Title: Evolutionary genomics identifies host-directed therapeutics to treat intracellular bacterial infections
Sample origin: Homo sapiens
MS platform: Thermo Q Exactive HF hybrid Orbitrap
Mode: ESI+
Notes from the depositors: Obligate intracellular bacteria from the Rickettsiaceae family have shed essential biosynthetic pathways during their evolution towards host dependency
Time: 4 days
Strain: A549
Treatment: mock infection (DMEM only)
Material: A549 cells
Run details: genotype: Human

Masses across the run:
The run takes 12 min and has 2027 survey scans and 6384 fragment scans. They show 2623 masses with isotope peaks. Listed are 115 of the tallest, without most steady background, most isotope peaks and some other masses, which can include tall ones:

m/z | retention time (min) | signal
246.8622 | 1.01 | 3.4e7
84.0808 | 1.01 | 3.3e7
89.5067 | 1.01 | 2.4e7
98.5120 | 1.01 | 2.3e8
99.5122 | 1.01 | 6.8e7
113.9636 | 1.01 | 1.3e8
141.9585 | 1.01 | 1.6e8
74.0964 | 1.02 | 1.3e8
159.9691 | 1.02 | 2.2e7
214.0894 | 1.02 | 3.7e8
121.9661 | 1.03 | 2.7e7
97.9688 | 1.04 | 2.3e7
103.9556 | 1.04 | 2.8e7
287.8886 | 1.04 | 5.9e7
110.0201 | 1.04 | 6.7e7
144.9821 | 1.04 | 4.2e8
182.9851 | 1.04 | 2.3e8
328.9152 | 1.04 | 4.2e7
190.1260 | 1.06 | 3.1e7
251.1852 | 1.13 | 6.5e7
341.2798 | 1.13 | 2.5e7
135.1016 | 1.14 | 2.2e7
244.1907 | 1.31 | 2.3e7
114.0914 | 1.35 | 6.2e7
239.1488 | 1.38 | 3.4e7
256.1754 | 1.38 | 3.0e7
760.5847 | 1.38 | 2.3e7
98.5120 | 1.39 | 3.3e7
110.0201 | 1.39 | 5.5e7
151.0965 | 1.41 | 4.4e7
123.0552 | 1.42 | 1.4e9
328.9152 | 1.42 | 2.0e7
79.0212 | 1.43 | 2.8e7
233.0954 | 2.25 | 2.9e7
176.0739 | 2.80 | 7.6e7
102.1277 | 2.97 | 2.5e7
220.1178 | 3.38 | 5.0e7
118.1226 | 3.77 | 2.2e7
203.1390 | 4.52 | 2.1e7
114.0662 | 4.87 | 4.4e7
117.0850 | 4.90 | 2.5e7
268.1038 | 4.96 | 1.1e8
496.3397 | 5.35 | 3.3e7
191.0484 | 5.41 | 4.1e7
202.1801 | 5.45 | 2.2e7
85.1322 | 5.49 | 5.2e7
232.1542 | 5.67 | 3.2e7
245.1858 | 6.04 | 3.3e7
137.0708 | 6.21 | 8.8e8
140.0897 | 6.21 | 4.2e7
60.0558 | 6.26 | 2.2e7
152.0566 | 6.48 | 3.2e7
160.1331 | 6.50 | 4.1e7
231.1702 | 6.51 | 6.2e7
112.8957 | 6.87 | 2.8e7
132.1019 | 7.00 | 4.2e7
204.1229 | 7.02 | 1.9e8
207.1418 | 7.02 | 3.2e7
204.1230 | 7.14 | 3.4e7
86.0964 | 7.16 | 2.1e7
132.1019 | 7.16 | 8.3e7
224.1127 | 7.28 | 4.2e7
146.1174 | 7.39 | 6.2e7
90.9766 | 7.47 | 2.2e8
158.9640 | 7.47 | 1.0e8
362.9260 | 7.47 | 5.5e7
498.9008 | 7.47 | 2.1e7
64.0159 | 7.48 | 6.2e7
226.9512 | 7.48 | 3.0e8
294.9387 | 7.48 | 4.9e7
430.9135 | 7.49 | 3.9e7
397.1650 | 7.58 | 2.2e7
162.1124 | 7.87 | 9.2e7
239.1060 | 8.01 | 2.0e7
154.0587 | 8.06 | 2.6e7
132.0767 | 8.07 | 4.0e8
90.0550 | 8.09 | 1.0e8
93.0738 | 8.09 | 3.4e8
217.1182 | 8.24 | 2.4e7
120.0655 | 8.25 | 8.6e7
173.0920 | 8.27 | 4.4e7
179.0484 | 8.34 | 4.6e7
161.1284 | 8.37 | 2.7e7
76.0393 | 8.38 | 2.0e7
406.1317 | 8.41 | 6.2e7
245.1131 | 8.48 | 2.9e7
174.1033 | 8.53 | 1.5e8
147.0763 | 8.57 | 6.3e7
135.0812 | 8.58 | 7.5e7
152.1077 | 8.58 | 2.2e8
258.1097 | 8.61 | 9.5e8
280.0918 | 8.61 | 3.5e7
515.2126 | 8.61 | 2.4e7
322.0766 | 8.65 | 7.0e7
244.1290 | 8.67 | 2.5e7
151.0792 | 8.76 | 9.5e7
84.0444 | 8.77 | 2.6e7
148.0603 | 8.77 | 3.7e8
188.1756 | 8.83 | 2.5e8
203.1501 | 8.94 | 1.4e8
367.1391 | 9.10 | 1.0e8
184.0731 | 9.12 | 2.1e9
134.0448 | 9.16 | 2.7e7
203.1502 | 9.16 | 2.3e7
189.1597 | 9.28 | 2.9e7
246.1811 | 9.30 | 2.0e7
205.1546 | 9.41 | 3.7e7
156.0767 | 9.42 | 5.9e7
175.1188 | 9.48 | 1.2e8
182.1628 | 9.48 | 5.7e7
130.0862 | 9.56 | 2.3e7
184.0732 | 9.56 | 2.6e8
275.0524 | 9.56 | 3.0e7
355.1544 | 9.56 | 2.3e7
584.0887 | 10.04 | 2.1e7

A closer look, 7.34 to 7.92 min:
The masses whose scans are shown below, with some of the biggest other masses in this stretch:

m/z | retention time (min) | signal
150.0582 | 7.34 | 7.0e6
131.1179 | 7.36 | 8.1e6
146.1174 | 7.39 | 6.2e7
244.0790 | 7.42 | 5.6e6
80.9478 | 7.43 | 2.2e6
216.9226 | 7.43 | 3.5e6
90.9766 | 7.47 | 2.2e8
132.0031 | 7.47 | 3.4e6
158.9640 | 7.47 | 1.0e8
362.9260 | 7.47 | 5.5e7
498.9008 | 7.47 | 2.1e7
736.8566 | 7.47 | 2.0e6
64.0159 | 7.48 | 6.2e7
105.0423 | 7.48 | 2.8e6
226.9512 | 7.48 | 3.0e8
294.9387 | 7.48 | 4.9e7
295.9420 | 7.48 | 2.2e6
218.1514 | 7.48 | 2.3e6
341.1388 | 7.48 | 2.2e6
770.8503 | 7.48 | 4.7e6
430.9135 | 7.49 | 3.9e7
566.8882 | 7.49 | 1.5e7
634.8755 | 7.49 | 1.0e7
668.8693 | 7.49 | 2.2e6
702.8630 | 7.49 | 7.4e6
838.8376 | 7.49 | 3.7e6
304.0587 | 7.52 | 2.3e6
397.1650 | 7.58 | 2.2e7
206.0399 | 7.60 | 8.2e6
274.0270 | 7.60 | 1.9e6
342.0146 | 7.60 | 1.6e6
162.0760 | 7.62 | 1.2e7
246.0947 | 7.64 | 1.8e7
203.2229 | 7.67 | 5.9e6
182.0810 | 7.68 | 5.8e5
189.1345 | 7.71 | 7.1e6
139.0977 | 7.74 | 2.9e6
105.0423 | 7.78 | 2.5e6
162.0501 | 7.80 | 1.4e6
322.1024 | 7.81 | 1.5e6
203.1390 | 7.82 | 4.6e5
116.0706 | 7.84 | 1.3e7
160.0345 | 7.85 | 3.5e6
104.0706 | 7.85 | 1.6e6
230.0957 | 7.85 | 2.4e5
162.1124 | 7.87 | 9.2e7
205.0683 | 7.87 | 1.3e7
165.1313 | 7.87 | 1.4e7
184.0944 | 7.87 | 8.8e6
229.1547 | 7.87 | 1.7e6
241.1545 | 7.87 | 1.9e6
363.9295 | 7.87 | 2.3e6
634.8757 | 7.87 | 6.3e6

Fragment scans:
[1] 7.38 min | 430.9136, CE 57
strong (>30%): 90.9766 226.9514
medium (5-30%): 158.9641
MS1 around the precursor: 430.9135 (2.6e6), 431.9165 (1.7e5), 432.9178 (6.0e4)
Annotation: Reads as salt cluster ion.

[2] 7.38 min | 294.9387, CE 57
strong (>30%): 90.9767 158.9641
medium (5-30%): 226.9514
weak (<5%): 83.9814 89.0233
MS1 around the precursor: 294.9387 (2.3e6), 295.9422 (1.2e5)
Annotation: Reads as salt cluster ion.

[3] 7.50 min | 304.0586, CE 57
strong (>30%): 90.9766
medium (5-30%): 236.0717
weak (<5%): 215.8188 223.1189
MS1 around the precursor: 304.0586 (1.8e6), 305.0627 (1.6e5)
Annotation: Reads as inorganic or metal-containing ion.

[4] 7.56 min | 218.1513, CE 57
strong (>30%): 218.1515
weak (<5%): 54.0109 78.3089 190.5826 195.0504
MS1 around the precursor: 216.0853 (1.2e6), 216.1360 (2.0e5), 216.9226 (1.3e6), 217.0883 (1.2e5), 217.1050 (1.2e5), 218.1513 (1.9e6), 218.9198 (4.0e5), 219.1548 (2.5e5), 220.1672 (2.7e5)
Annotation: The ion is C12H21NNaO+. Another ion of the same compound would help confirm this.

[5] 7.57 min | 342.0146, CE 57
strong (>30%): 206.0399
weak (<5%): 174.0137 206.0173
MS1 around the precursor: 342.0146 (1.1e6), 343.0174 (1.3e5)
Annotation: Candidate ion formulas, none certain: C15H8ClF3NO3+ 0.30.

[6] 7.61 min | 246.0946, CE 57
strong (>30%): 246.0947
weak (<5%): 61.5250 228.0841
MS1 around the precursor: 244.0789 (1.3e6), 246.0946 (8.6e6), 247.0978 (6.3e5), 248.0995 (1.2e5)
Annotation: The ion is C8H17NNaO6+. This scan alone may not settle the call.
Chance of each structure for C8H17NO6 [M+Na]+: 0.32 N-(1,3,4,5,6-pentahydroxyhexan-2-yl)acetamide, CC(=O)NC(CO)C(O)C(O)C(O)CO; 0.68 none of these
Annotated peaks: 228.0841 C8H15NNaO5+ (H2O lost); 246.0947 C8H17NNaO6+ precursor

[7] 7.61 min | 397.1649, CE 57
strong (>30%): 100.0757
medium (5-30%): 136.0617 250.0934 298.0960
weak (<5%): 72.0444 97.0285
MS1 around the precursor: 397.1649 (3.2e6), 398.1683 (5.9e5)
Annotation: [M]+ of C16H25N6O4S, probably CC(=O)NCCC[S+](C)CC1OC(n2cnc3c(N)ncnc32)C(O)C1O. Class: 5'-deoxyribonucleosides.
Chance of each structure for C16H25N6O4S [M]+: 0.76 CC(=O)NCCC[S+](C)CC1OC(n2cnc3c(N)ncnc32)C(O)C1O; 0.24 none of these
Annotated peaks: 72.0444 C3H6NO+; 97.0285 C5H5O2+; 100.0757 C5H10NO+ (*CCCNC(C)=O); 136.0617 C5H6N5+ protonated adenine; 250.0934 C10H12N5O3+ (*CC1OC(n2cnc3c(N)ncnc32)C(O)C1O); 298.0960 C11H16N5O3S+ (C5H9NO lost)

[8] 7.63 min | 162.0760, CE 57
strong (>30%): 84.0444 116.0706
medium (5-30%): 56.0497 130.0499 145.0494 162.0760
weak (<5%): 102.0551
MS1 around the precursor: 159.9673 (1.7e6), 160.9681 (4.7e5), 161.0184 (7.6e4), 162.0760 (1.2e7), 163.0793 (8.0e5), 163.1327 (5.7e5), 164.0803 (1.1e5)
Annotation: Glutamic acid gamma methyl ester, C6H11NO4, [M+H]+, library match (level 2). SMILES COC(=O)CCC(N)C(=O)O.
Annotated peaks: 56.0497 C3H6N+ (C3H6O4 lost); 84.0444 C4H6NO+ (C2H6O3 lost); 102.0551 C4H8NO2+ (*CCC(N)C(=O)O); 116.0706 C5H10NO2+ (CH2O2 lost); 130.0499 C5H8NO3+ (CH4O lost); 145.0494 C6H9O4+ (NH3 lost); 162.0760 C6H12NO4+ precursor

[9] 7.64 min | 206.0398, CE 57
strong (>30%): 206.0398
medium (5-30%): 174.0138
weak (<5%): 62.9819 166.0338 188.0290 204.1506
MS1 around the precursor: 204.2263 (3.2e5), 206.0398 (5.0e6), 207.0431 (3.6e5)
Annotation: Appears at about the same time as scan 8, and the two masses fit one molecule, C6H11NO4, as [M+H]+ there and [M+2Na-H]+ here. Going by this scan only: Precursor loses H2O to 188.0290, CH4O to 174.0138.

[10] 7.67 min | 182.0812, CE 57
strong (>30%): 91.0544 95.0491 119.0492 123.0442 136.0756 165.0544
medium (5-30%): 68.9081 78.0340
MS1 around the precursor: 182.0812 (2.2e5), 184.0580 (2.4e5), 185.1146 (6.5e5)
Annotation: Tyrosine, C9H11NO3, [M+H]+, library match (level 2). SMILES c1cc(O)ccc1CC(N)C(=O)O. Class: Organic acids and derivatives > Carboxylic acids and derivatives.
Annotated peaks: 91.0544 C7H7+ (C2H5NO3 lost); 95.0491 C6H7O+ (C3H5NO2 lost); 119.0492 C8H7O+ (CH5NO2 lost); 123.0442 C7H7O2+ (C2H5NO lost); 136.0756 C8H10NO+ (CH2O2 lost); 165.0544 C9H9O3+ (NH3 lost)

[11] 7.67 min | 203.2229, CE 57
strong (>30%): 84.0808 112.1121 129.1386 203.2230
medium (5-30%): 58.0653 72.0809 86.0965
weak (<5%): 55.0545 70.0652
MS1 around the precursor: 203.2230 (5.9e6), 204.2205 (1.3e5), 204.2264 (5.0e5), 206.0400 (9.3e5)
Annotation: Neutral formula C10H26N4 ([M+H]+); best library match Spermine, SMILES NCCCNCCCCNCCCN. Belongs to Organic nitrogen compounds / Organonitrogen compounds.
Annotated peaks: 58.0653 C3H8N+ (C7H19N3 lost); 70.0652 C4H8N+; 72.0809 C4H10N+ (C6H17N3 lost); 84.0808 C5H10N+; 129.1386 C7H17N2+ (*CCCCNCCCN); 203.2230 C10H27N4+ precursor

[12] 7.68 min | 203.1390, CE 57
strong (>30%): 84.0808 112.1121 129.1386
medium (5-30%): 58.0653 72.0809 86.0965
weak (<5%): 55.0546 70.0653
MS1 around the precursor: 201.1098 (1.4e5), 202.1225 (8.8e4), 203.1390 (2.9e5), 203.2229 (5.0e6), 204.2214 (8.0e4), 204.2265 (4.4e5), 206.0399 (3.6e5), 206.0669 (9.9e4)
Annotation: Likely formula C9H18N2O3 ([M+H]+, ion C9H19N2O3+). The spectrum may be mixed.
Annotated peaks: 58.0653 C3H8N+ (C6H11NO3 lost); 72.0809 C4H10N+ (C5H9NO3 lost); 84.0808 C5H10N+ (C4H9NO3 lost); 86.0965 C5H12N+ (C4H7NO3 lost); 112.1121 C7H14N+ (C2H5NO3 lost); 129.1386 C7H17N2+ (C2H2O3 lost)

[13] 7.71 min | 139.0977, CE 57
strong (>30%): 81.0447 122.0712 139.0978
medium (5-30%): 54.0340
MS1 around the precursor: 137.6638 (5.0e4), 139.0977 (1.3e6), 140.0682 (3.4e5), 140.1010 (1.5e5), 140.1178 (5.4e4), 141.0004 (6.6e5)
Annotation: The ion is C6H11N4+. Class: Diazines.
Annotated peaks: 54.0340 C3H4N+ (C3H7N3 lost); 81.0447 C4H5N2+ (C2H6N2 lost); 122.0712 C6H8N3+ (NH3 lost); 139.0978 C6H11N4+ precursor

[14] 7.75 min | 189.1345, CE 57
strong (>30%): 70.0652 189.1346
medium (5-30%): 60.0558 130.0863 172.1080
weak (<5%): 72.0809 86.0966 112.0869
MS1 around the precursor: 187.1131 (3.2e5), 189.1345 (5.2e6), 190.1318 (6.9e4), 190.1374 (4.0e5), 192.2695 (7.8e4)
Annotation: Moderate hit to Arginine methyl ester, COC(=O)C(N)CCCN=C(N)N; C7H16N4O2 as [M+H]+. The formula is firmer than the structure.
Annotated peaks: 70.0652 C4H8N+ (C3H9N3O2 lost); 112.0869 C5H10N3+ (C2H7NO2 lost); 130.0863 C6H12NO2+ (CH5N3 lost); 172.1080 C7H14N3O2+ (NH3 lost); 189.1346 C7H17N4O2+ precursor

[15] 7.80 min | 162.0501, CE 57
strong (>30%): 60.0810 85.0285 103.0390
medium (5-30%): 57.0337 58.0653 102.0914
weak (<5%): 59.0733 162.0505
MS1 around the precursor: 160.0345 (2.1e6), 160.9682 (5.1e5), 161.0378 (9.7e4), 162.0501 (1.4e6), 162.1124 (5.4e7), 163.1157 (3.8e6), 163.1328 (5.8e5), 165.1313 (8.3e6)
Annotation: Unknown. The spectrum may be mixed.

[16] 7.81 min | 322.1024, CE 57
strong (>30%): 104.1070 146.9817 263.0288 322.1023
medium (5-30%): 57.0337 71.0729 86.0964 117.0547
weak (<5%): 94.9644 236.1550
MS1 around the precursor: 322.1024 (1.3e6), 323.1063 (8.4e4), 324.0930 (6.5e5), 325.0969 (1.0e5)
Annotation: Likely the lipid LPC 2:0 (C10H22NO7P, [M+Na]+).
Annotated peaks: 57.0337 C3H5O+; 86.0964 C5H12N+; 104.1070 C5H14NO+; 117.0547 C5H9O3+; 146.9817 C2H5NaO4P+ (C8H17NO3 lost); 263.0288 C7H13NaO7P+ (C3H9N lost); 322.1023 C10H22NNaO7P+ precursor

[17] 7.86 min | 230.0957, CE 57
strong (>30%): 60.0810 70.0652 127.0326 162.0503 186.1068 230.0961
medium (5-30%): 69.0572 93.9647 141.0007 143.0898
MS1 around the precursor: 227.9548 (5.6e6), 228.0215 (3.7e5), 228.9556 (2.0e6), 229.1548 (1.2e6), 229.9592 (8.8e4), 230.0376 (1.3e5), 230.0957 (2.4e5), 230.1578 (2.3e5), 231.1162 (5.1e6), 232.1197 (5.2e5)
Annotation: The ion is C9H16N3O2S+. Class: Carboxylic acids and derivatives.
Annotated peaks: 60.0810 C3H10N+ (C6H6N2O2S lost); 70.0652 C4H8N+ (C5H8N2O2S lost); 127.0326 C5H7N2S+ (C4H9NO2 lost); 141.0007 C6H5O2S+ (C3H11N3 lost); 143.0898 C8H15S+ (CHN3O2 lost); 186.1068 C8H16N3S+ (CO2 lost); 230.0961 C9H16N3O2S+ precursor

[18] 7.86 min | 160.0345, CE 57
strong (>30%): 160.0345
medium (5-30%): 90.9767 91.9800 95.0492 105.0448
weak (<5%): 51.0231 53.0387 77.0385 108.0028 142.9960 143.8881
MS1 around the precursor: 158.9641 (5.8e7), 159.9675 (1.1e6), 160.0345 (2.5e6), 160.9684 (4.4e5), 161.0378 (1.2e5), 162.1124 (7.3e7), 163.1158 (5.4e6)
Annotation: Reads as inorganic or metal-containing ion. This scan alone may not settle the call.

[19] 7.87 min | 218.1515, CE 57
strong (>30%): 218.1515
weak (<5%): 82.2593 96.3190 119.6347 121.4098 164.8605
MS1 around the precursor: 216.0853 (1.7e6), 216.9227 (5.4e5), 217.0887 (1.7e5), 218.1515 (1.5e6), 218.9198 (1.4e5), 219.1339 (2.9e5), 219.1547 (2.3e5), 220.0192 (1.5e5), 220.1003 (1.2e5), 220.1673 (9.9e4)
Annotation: The ion is C12H21NNaO+. Another ion of the same compound would help confirm this.

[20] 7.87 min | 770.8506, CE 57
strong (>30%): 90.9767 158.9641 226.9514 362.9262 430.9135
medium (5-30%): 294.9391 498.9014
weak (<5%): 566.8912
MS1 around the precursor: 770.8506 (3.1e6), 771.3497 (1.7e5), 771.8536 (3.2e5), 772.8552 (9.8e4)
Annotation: Reads as salt cluster ion.

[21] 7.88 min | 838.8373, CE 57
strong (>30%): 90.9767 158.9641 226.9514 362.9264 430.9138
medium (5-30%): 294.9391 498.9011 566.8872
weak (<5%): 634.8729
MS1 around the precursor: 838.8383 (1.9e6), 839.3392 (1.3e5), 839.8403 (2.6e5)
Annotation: Reads as salt cluster ion.

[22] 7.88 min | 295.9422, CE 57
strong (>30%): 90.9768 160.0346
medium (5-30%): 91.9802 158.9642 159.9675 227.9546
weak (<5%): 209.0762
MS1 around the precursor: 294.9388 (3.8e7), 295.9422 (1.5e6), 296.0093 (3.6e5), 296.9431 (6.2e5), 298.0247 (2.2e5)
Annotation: Reads as inorganic or metal-containing ion.

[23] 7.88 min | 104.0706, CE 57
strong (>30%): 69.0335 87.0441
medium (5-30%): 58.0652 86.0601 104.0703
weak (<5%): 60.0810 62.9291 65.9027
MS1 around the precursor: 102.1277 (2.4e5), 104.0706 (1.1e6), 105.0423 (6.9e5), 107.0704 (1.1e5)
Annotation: The ion is C4H10NO2+.
Annotated peaks: 58.0652 C3H8N+ (CH2O2 lost); 69.0335 C4H5O+ (H2O + NH3 lost); 86.0601 C4H8NO+ (H2O lost); 87.0441 C4H7O2+ (NH3 lost); 104.0703 C4H10NO2+ precursor

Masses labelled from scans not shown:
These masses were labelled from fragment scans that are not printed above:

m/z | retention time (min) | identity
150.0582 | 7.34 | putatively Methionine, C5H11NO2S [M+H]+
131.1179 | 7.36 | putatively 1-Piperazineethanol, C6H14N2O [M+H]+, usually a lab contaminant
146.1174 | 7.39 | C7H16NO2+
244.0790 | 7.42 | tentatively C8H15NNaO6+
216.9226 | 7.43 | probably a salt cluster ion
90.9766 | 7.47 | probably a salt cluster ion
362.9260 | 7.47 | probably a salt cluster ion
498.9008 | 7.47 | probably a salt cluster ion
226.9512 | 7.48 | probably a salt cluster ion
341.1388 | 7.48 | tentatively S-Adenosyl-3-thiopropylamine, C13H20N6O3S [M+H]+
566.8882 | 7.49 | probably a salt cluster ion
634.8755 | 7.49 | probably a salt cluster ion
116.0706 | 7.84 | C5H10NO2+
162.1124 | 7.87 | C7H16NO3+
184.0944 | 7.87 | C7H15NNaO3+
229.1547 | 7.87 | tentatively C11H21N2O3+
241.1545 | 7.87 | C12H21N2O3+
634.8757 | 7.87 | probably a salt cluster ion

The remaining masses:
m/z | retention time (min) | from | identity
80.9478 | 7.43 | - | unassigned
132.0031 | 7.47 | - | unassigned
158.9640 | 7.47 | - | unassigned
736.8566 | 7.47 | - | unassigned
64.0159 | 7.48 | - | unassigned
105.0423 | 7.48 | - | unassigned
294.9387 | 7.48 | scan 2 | probably a salt cluster ion
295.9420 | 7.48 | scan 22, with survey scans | probably an isotope peak of 294.9387
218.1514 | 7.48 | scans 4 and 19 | probably C12H21NNaO+
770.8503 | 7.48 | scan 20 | probably a salt cluster ion
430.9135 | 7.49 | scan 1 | probably a salt cluster ion
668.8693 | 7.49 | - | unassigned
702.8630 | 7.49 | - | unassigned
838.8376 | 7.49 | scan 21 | probably a salt cluster ion
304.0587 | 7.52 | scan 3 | probably an inorganic or metal-containing ion
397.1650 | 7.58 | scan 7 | likely CC(=O)NCCC[S+](C)CC1OC(n2cnc3c(N)ncnc32)C(O)C1O, C16H25N6O4S [M]+
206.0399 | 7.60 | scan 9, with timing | probably [M+2Na-H]+ of the molecule that gives 162.0760 (putatively Glutamic acid gamma methyl ester)
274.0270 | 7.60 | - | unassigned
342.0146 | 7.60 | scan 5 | unassigned
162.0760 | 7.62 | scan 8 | putatively Glutamic acid gamma methyl ester, C6H11NO4 [M+H]+
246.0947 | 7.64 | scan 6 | probably C8H17NNaO6+
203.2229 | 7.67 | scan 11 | putatively Spermine, C10H26N4 [M+H]+
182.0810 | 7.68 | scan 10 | putatively Tyrosine, C9H11NO3 [M+H]+
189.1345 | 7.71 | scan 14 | tentatively Arginine methyl ester or an isomer, C7H16N4O2 [M+H]+
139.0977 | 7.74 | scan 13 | C6H11N4+
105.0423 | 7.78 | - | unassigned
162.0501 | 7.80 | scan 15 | unassigned
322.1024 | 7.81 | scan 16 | likely LPC 2:0, C10H22NO7P [M+Na]+, often an added standard
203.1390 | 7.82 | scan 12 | probably C9H18N2O3 [M+H]+ (the spectrum may be mixed)
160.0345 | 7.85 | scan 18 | probably an inorganic or metal-containing ion
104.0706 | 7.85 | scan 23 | C4H10NO2+
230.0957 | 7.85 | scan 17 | C9H16N3O2S+
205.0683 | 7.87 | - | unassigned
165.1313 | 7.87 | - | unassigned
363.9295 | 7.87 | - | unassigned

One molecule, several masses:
- At 7.62 min, 2 masses probably come from one molecule, putatively Glutamic acid gamma methyl ester (C6H11NO4): 162.0760 [M+H]+ and 206.0399 [M+2Na-H]+.